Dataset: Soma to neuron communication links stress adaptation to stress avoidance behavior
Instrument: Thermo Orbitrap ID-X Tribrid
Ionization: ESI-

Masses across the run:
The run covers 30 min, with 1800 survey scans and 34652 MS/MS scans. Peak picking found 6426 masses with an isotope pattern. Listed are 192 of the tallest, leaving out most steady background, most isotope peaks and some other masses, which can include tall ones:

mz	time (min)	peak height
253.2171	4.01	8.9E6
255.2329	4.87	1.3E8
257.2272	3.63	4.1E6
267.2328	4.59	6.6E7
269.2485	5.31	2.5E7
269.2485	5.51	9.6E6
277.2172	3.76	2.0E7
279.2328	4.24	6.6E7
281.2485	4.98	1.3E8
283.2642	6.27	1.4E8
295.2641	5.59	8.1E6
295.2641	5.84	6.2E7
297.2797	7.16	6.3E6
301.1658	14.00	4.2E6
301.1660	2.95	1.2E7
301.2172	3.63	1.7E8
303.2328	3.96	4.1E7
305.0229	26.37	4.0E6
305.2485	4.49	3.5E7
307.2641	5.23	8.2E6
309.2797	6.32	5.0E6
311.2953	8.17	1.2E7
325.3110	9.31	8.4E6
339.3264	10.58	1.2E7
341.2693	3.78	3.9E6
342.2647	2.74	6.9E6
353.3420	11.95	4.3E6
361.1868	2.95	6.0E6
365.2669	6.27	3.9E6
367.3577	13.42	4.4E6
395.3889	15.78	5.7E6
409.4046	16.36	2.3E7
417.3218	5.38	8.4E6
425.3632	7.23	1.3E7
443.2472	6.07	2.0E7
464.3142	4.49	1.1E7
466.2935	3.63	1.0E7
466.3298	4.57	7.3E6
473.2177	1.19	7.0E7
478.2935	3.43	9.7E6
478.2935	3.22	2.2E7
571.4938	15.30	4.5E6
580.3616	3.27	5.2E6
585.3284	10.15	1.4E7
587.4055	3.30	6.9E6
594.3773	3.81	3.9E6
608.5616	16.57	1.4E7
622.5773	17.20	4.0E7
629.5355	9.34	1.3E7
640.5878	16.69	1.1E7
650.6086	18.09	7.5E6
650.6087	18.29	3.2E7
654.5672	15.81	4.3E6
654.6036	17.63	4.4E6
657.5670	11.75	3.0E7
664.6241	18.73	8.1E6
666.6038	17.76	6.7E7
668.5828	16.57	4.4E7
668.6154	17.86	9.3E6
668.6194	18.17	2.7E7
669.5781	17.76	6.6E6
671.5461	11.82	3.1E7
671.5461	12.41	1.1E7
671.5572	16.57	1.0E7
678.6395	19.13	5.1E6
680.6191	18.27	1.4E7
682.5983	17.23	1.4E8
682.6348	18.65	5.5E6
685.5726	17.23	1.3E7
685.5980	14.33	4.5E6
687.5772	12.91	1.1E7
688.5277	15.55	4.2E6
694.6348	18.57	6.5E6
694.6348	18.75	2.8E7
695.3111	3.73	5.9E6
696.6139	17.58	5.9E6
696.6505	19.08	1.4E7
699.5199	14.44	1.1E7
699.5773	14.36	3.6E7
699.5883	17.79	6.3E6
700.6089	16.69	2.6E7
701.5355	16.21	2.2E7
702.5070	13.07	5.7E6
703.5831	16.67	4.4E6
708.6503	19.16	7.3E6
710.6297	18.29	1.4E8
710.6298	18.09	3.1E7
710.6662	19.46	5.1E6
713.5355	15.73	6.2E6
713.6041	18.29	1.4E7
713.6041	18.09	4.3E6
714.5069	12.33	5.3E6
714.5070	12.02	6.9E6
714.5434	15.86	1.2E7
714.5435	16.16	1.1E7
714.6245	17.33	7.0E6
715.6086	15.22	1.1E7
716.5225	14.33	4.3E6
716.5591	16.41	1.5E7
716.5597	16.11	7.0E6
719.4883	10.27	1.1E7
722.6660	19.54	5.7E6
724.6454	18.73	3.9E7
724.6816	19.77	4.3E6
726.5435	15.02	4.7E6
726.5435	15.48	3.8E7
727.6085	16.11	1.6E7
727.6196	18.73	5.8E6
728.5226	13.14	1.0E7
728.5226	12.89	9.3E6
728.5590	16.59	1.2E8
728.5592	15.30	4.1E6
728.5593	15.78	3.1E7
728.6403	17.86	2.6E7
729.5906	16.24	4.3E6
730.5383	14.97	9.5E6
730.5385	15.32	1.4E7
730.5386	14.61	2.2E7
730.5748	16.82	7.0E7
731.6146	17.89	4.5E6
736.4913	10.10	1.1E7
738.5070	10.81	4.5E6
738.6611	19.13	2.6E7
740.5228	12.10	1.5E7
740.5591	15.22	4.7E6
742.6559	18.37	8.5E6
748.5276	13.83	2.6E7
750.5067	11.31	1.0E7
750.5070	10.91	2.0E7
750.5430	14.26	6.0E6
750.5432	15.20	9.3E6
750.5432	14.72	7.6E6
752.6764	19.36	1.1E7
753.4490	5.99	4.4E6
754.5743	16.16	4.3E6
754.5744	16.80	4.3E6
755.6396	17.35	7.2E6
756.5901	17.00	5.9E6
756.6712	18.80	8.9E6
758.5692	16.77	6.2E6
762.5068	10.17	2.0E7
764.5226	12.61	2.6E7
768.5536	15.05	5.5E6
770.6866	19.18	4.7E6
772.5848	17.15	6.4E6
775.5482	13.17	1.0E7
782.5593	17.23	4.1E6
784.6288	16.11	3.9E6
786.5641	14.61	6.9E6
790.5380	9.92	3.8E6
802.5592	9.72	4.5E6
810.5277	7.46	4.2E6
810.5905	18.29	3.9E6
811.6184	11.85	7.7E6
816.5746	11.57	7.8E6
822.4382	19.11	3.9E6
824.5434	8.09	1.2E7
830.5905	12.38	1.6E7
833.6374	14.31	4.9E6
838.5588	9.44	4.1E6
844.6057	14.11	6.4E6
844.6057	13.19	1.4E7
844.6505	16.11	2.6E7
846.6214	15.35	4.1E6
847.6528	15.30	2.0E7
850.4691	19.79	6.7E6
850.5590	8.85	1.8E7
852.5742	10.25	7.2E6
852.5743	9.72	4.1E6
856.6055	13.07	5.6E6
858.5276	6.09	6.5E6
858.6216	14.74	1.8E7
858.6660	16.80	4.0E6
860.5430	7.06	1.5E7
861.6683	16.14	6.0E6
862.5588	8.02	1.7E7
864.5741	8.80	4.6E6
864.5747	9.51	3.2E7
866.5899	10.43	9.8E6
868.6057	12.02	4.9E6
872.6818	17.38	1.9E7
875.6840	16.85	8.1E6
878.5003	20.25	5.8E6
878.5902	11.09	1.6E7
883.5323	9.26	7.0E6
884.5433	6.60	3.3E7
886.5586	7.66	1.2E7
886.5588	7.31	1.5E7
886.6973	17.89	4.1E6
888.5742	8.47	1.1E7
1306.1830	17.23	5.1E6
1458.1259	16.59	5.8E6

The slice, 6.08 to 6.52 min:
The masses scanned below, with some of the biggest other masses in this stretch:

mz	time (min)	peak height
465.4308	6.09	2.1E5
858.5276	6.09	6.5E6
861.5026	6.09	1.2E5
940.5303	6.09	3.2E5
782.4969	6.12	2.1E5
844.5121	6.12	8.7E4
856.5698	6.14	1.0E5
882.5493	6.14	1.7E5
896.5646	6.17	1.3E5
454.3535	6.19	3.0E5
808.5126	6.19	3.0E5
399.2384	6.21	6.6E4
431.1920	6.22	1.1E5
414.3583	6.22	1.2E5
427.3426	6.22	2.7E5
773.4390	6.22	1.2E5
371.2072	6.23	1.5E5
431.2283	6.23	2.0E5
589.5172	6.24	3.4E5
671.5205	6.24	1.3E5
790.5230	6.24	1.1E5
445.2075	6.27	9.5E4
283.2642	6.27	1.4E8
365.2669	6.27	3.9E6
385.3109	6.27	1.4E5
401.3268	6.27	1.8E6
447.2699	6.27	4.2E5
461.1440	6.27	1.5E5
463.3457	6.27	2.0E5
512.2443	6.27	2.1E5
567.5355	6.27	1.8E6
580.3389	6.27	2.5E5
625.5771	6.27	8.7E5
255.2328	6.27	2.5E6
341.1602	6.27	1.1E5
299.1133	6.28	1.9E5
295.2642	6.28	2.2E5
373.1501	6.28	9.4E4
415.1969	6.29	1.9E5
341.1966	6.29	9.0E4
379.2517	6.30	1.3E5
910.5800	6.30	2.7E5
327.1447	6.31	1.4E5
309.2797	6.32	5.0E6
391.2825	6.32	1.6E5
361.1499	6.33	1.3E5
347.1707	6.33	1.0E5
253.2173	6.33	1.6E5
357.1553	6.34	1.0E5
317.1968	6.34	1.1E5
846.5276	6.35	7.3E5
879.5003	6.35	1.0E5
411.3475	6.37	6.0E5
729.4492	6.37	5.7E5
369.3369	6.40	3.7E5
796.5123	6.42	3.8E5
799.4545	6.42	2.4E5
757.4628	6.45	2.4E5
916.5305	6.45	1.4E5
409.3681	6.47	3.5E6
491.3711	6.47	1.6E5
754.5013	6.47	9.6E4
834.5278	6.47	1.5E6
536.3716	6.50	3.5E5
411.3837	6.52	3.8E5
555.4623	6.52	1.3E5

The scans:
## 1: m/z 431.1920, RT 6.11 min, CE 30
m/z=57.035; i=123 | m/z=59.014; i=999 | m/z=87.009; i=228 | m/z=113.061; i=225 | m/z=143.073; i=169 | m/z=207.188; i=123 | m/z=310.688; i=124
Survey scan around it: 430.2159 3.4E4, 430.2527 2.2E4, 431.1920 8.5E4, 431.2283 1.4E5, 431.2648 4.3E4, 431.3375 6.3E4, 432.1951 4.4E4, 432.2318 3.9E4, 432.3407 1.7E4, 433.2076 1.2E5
No formula scored well. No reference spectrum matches. The spectrum may be mixed.

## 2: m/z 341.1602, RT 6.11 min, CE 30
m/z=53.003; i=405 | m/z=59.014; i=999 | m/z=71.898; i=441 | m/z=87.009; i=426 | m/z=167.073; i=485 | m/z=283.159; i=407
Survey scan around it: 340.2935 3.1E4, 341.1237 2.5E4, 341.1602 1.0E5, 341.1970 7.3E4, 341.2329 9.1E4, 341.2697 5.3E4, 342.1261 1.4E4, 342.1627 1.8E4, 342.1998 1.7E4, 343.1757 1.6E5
Tentative composition C17H25O7-. Confidence 0.60. The spectrum may be mixed.
Peak assignments:
  53.003 C3HO-
  59.014 C2H3O2-
  87.009 C3H3O3-

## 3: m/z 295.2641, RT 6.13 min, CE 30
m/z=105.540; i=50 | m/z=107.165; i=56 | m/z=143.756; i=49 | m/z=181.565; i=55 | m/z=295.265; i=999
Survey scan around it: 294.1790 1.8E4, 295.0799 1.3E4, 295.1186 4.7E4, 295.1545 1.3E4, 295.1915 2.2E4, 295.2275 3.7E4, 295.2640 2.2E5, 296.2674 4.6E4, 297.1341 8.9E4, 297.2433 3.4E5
Tentative composition C19H35O2-. A better scan would help confirm this.

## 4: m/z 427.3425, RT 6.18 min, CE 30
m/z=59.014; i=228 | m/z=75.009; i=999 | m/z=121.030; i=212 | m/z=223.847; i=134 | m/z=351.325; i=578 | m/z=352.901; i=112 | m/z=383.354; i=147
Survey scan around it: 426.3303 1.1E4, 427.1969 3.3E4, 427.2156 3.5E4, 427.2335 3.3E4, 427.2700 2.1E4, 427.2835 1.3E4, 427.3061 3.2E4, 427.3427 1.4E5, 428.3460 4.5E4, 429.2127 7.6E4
Tentative composition C25H47O5-. Another ion of the same compound would help confirm this. Confidence 0.82. The spectrum may be mixed.
Peak assignments:
  59.014 C2H3O2-
  75.009 C2H3O3-
  121.030 C7H5O2-

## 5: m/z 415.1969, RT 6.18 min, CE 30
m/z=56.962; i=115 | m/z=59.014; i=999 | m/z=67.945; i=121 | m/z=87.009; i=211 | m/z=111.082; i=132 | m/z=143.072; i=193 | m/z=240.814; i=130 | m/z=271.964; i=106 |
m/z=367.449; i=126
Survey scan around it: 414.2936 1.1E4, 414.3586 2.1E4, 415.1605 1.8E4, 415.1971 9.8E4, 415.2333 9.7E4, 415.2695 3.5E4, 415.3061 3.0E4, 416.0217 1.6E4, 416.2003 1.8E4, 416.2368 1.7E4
Tentative composition C20H31O9-. Confidence 0.71. The spectrum may be mixed.
Peak assignments:
  59.014 C2H3O2-
  87.009 C3H3O3-
  111.082 C7H11O-
  143.072 C7H11O3-

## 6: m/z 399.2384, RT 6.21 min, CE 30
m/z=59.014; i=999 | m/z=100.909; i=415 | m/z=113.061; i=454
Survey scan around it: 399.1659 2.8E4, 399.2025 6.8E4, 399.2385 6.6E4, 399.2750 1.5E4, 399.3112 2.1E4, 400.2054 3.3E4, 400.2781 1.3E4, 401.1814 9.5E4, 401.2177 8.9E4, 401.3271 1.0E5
The ion is C21H35O7-. Confidence 0.91.
Peak assignments:
  59.014 C2H3O2-
  113.061 C6H9O2-

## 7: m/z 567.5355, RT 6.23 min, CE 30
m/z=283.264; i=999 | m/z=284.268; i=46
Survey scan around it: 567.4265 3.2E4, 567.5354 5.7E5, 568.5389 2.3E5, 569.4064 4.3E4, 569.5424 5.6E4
The ion is C36H71O4-. Confidence 1.00.
Peak assignments:
  283.264 C18H35O2-

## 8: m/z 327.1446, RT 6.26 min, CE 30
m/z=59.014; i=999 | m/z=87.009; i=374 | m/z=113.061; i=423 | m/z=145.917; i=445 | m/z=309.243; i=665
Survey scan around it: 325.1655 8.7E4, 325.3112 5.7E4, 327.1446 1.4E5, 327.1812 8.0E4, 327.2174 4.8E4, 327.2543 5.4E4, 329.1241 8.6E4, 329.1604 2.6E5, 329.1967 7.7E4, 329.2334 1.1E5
Tentative composition C16H23O7-. Confidence 0.72. The spectrum may be mixed.
Peak assignments:
  59.014 C2H3O2-
  87.009 C3H3O3-
  113.061 C6H9O2-

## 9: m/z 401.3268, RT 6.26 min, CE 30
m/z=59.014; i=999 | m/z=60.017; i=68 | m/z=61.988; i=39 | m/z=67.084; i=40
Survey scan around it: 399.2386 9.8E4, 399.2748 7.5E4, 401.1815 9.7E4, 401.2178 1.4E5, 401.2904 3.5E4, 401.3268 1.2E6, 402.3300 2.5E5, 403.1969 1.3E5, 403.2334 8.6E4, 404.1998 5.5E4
Tentative composition C23H45O5-. Confidence 0.77.
Peak assignments:
  59.014 C2H3O2-

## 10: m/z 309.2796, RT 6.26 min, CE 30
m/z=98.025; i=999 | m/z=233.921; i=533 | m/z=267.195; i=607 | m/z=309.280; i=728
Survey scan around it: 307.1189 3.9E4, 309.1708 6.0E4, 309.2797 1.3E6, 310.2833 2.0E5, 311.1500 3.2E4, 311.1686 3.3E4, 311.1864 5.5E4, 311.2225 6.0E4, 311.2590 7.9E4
Tentative composition C20H37O2-. Much of the strong signal is not assigned to this ion.

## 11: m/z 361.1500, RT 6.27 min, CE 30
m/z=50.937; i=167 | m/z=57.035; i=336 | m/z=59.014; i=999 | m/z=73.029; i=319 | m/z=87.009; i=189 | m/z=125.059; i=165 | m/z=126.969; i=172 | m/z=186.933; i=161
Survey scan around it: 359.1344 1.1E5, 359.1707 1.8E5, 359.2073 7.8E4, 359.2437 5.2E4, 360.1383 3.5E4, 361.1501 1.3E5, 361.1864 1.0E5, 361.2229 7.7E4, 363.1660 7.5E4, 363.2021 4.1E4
Tentative composition C16H25O9-. Confidence 0.69. The spectrum may be mixed.
Peak assignments:
  57.035 C3H5O-
  59.014 C2H3O2-
  73.029 C3H5O2-
  87.009 C3H3O3-

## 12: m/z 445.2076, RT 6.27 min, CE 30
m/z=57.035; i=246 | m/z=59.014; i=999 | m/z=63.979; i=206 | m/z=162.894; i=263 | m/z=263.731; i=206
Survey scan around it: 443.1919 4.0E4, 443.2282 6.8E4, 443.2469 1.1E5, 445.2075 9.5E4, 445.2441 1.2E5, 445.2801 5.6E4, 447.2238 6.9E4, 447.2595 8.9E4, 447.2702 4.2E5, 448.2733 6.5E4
Tentative composition C21H33O10-. A better scan would help confirm this. Confidence 0.77. The spectrum may be mixed.
Peak assignments:
  57.035 C3H5O-
  59.014 C2H3O2-

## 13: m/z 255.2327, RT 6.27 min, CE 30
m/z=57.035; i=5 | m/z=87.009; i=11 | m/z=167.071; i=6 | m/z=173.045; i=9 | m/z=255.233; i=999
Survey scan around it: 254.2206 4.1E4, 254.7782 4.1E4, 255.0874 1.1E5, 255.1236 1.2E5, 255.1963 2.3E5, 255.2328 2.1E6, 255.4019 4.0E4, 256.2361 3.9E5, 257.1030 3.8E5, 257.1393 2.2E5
Tentative composition C16H31O2-. A better scan would help confirm this.

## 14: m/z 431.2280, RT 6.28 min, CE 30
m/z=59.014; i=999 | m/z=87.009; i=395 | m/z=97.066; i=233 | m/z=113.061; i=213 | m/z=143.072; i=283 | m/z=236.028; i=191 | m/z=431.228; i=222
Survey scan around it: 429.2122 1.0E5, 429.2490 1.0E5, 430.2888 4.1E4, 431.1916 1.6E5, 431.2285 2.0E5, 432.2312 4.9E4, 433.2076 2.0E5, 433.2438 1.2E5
Tentative composition C21H35O9-. Confidence 0.85.
Peak assignments:
  59.014 C2H3O2-
  87.009 C3H3O3-
  97.066 C6H9O-
  113.061 C6H9O2-
  143.072 C7H11O3-
  431.228 C21H35O9- precursor

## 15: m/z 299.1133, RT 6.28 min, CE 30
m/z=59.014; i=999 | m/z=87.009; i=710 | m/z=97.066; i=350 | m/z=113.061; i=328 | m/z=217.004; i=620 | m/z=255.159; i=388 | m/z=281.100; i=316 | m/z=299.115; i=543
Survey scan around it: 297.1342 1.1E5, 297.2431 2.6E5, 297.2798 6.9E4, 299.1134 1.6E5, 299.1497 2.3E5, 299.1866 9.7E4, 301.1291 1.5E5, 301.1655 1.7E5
The ion is C14H19O7-. A better scan would help confirm this. Confidence 0.90. The spectrum may be mixed.
Peak assignments:
  59.014 C2H3O2-
  87.009 C3H3O3-
  97.066 C6H9O-
  113.061 C6H9O2-
  299.115 C14H19O7- precursor

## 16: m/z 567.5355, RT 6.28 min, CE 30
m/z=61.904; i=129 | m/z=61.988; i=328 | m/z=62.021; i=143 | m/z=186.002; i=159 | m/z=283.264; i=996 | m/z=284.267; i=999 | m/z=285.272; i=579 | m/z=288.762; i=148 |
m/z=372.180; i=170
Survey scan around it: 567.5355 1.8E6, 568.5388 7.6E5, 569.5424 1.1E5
The ion is C36H71O4-. Much of the strong signal is not assigned to this ion.

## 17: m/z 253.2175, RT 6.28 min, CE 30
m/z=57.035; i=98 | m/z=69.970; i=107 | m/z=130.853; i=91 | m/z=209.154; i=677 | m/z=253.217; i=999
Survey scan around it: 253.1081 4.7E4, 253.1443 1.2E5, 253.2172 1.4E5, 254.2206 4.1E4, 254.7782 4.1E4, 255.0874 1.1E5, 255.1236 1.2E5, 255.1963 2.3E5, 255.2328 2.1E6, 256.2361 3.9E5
Ion C16H29O2-, likely [M-H]- of C16H30O2; structure open. A better scan would help confirm this. Confidence 0.73. The spectrum may be mixed.
Peak assignments:
  57.035 C3H5O-
  209.154 C13H21O2-
  253.217 C16H29O2- precursor

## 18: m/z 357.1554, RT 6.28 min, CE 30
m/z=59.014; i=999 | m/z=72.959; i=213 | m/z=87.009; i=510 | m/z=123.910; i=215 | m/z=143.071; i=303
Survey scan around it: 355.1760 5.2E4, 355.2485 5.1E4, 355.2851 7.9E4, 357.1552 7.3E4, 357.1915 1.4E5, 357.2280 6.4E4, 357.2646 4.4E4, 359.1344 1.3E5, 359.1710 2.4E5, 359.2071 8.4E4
Tentative composition C17H25O8-. A better scan would help confirm this. Confidence 0.89. The spectrum may be mixed.
Peak assignments:
  59.014 C2H3O2-
  87.009 C3H3O3-
  143.071 C7H11O3-

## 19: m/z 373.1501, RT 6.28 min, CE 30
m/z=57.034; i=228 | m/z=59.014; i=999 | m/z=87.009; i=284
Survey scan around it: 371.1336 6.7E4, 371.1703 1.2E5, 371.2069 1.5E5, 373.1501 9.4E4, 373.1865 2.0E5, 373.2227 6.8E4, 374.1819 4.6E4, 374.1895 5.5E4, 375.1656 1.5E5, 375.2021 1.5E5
The ion is C17H25O9-. A better scan would help confirm this. Confidence 0.90. The spectrum may be mixed.
Peak assignments:
  57.034 C3H5O-
  59.014 C2H3O2-
  87.009 C3H3O3-

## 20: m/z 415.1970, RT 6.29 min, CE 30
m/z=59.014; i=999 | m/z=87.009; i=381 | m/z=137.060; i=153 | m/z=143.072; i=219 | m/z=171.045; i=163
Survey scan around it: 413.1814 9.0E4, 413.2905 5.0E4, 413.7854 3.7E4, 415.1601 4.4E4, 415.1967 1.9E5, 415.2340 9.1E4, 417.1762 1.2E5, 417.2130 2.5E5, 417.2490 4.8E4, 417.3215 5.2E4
Tentative composition C20H31O9-. Confidence 0.71.
Peak assignments:
  59.014 C2H3O2-
  87.009 C3H3O3-
  137.060 C8H9O2-
  143.072 C7H11O3-
  171.045 C11H7O2-

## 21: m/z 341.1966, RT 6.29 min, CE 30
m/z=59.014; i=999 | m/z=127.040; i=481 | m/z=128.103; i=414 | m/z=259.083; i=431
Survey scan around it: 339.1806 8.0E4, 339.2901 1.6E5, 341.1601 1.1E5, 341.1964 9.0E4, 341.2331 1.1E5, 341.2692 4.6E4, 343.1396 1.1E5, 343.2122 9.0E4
The ion is C18H29O6-. Confidence 0.94.
Peak assignments:
  59.014 C2H3O2-
  127.040 C6H7O3-

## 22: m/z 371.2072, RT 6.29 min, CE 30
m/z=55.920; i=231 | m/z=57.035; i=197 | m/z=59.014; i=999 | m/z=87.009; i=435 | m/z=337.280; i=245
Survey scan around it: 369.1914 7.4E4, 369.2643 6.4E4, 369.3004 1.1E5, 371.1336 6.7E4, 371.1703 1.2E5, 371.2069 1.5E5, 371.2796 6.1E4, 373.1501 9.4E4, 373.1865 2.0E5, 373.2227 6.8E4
Tentative composition C19H31O7-. Confidence 0.88. The spectrum may be mixed.
Peak assignments:
  57.035 C3H5O-
  59.014 C2H3O2-
  87.009 C3H3O3-

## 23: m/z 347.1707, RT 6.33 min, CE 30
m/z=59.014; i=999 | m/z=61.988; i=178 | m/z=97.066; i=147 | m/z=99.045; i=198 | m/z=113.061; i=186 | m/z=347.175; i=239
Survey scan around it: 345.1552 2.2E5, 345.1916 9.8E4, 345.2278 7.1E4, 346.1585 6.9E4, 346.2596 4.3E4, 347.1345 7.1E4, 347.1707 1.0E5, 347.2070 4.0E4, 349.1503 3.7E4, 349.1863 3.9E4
The ion is C16H27O8-. Confidence 0.90.
Peak assignments:
  59.014 C2H3O2-
  97.066 C6H9O-
  99.045 C5H7O2-
  113.061 C6H9O2-

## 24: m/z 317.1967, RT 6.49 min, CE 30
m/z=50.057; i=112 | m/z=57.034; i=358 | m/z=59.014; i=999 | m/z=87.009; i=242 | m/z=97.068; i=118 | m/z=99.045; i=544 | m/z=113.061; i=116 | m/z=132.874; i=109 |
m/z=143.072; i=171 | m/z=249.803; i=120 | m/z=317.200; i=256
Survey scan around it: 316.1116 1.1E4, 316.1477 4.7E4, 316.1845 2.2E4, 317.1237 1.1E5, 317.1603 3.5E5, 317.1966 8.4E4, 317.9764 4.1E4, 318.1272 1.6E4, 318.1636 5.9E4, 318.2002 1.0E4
The ion is C16H29O6-. Confidence 0.98.
Peak assignments:
  57.034 C3H5O-
  59.014 C2H3O2-
  87.009 C3H3O3-
  99.045 C5H7O2-
  113.061 C6H9O2-
  143.072 C7H11O3-
  317.200 C16H29O6- precursor

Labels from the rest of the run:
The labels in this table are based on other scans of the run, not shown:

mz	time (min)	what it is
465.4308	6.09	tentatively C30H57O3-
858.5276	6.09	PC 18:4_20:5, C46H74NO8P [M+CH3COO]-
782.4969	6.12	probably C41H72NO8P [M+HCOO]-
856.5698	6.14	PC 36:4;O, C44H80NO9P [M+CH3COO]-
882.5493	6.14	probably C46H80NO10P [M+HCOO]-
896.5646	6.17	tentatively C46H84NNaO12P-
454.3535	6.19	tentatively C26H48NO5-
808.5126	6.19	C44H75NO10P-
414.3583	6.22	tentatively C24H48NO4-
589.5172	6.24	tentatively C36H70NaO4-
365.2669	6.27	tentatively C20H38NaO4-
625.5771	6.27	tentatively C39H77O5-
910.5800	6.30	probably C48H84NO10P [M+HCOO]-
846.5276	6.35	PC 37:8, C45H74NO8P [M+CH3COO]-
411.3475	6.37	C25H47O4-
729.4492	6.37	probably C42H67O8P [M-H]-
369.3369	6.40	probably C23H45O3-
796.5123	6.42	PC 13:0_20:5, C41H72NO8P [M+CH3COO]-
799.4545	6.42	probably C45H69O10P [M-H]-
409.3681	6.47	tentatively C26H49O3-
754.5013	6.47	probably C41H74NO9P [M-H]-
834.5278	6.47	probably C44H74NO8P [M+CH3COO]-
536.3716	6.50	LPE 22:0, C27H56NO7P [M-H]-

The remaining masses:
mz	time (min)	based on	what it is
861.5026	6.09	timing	probably [M+NO3]- of the molecule that gives 858.5276 (PC 18:4_20:5)
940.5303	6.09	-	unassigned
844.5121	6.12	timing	probably [M+HCOO]- of the molecule that gives 858.5276 (PC 18:4_20:5)
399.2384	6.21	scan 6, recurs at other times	C21H35O7- (perhaps background, or a peak's tail)
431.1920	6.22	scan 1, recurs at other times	unassigned (perhaps background, or a peak's tail)
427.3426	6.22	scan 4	tentatively C25H47O5- (the spectrum may be mixed)
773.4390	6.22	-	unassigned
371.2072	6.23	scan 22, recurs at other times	tentatively C19H31O7- (the spectrum may be mixed) (perhaps background, or a peak's tail)
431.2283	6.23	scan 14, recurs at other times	tentatively C21H35O9- (perhaps background, or a peak's tail)
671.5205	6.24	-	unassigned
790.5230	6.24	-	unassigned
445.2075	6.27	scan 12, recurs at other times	tentatively C21H33O10- (the spectrum may be mixed) (perhaps background, or a peak's tail)
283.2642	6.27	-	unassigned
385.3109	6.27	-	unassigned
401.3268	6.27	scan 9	tentatively C23H45O5-
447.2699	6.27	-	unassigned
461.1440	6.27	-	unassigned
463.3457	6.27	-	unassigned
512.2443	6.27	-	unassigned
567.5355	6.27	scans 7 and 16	C36H71O4-
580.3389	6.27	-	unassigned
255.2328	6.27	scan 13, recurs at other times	tentatively C16H31O2- (perhaps background, or a peak's tail)
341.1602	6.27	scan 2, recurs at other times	tentatively C17H25O7- (the spectrum may be mixed) (perhaps background, or a peak's tail)
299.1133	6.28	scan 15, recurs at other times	probably C14H19O7- (the spectrum may be mixed) (perhaps background, or a peak's tail)
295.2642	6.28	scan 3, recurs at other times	tentatively C19H35O2- (perhaps background, or a peak's tail)
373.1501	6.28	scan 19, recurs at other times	probably C17H25O9- (the spectrum may be mixed) (perhaps background, or a peak's tail)
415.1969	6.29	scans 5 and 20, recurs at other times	tentatively C20H31O9- (the spectrum may be mixed) (perhaps background, or a peak's tail)
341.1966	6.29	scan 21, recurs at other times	C18H29O6- (perhaps background, or a peak's tail)
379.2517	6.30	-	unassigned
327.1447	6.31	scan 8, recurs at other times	tentatively C16H23O7- (the spectrum may be mixed) (perhaps background, or a peak's tail)
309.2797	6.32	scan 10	tentatively C20H37O2- (the spectrum may be mixed)
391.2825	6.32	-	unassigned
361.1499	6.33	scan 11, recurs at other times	tentatively C16H25O9- (the spectrum may be mixed) (perhaps background, or a peak's tail)
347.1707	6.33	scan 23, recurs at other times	C16H27O8- (perhaps background, or a peak's tail)
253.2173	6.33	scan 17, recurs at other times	probably C16H30O2 [M-H]- (the spectrum may be mixed) (perhaps background, or a peak's tail)
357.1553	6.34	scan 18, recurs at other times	tentatively C17H25O8- (the spectrum may be mixed) (perhaps background, or a peak's tail)
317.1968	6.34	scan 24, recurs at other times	C16H29O6- (perhaps background, or a peak's tail)
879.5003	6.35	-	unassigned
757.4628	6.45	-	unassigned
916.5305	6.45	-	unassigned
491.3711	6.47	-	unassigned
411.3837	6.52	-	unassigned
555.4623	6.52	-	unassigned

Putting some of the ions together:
- At 6.09 min, 3 masses probably come from one molecule, PC 18:4_20:5 (C46H74NO8P): 858.5276 [M+CH3COO]-, 844.5121 [M+HCOO]- and 861.5026 [M+NO3]-.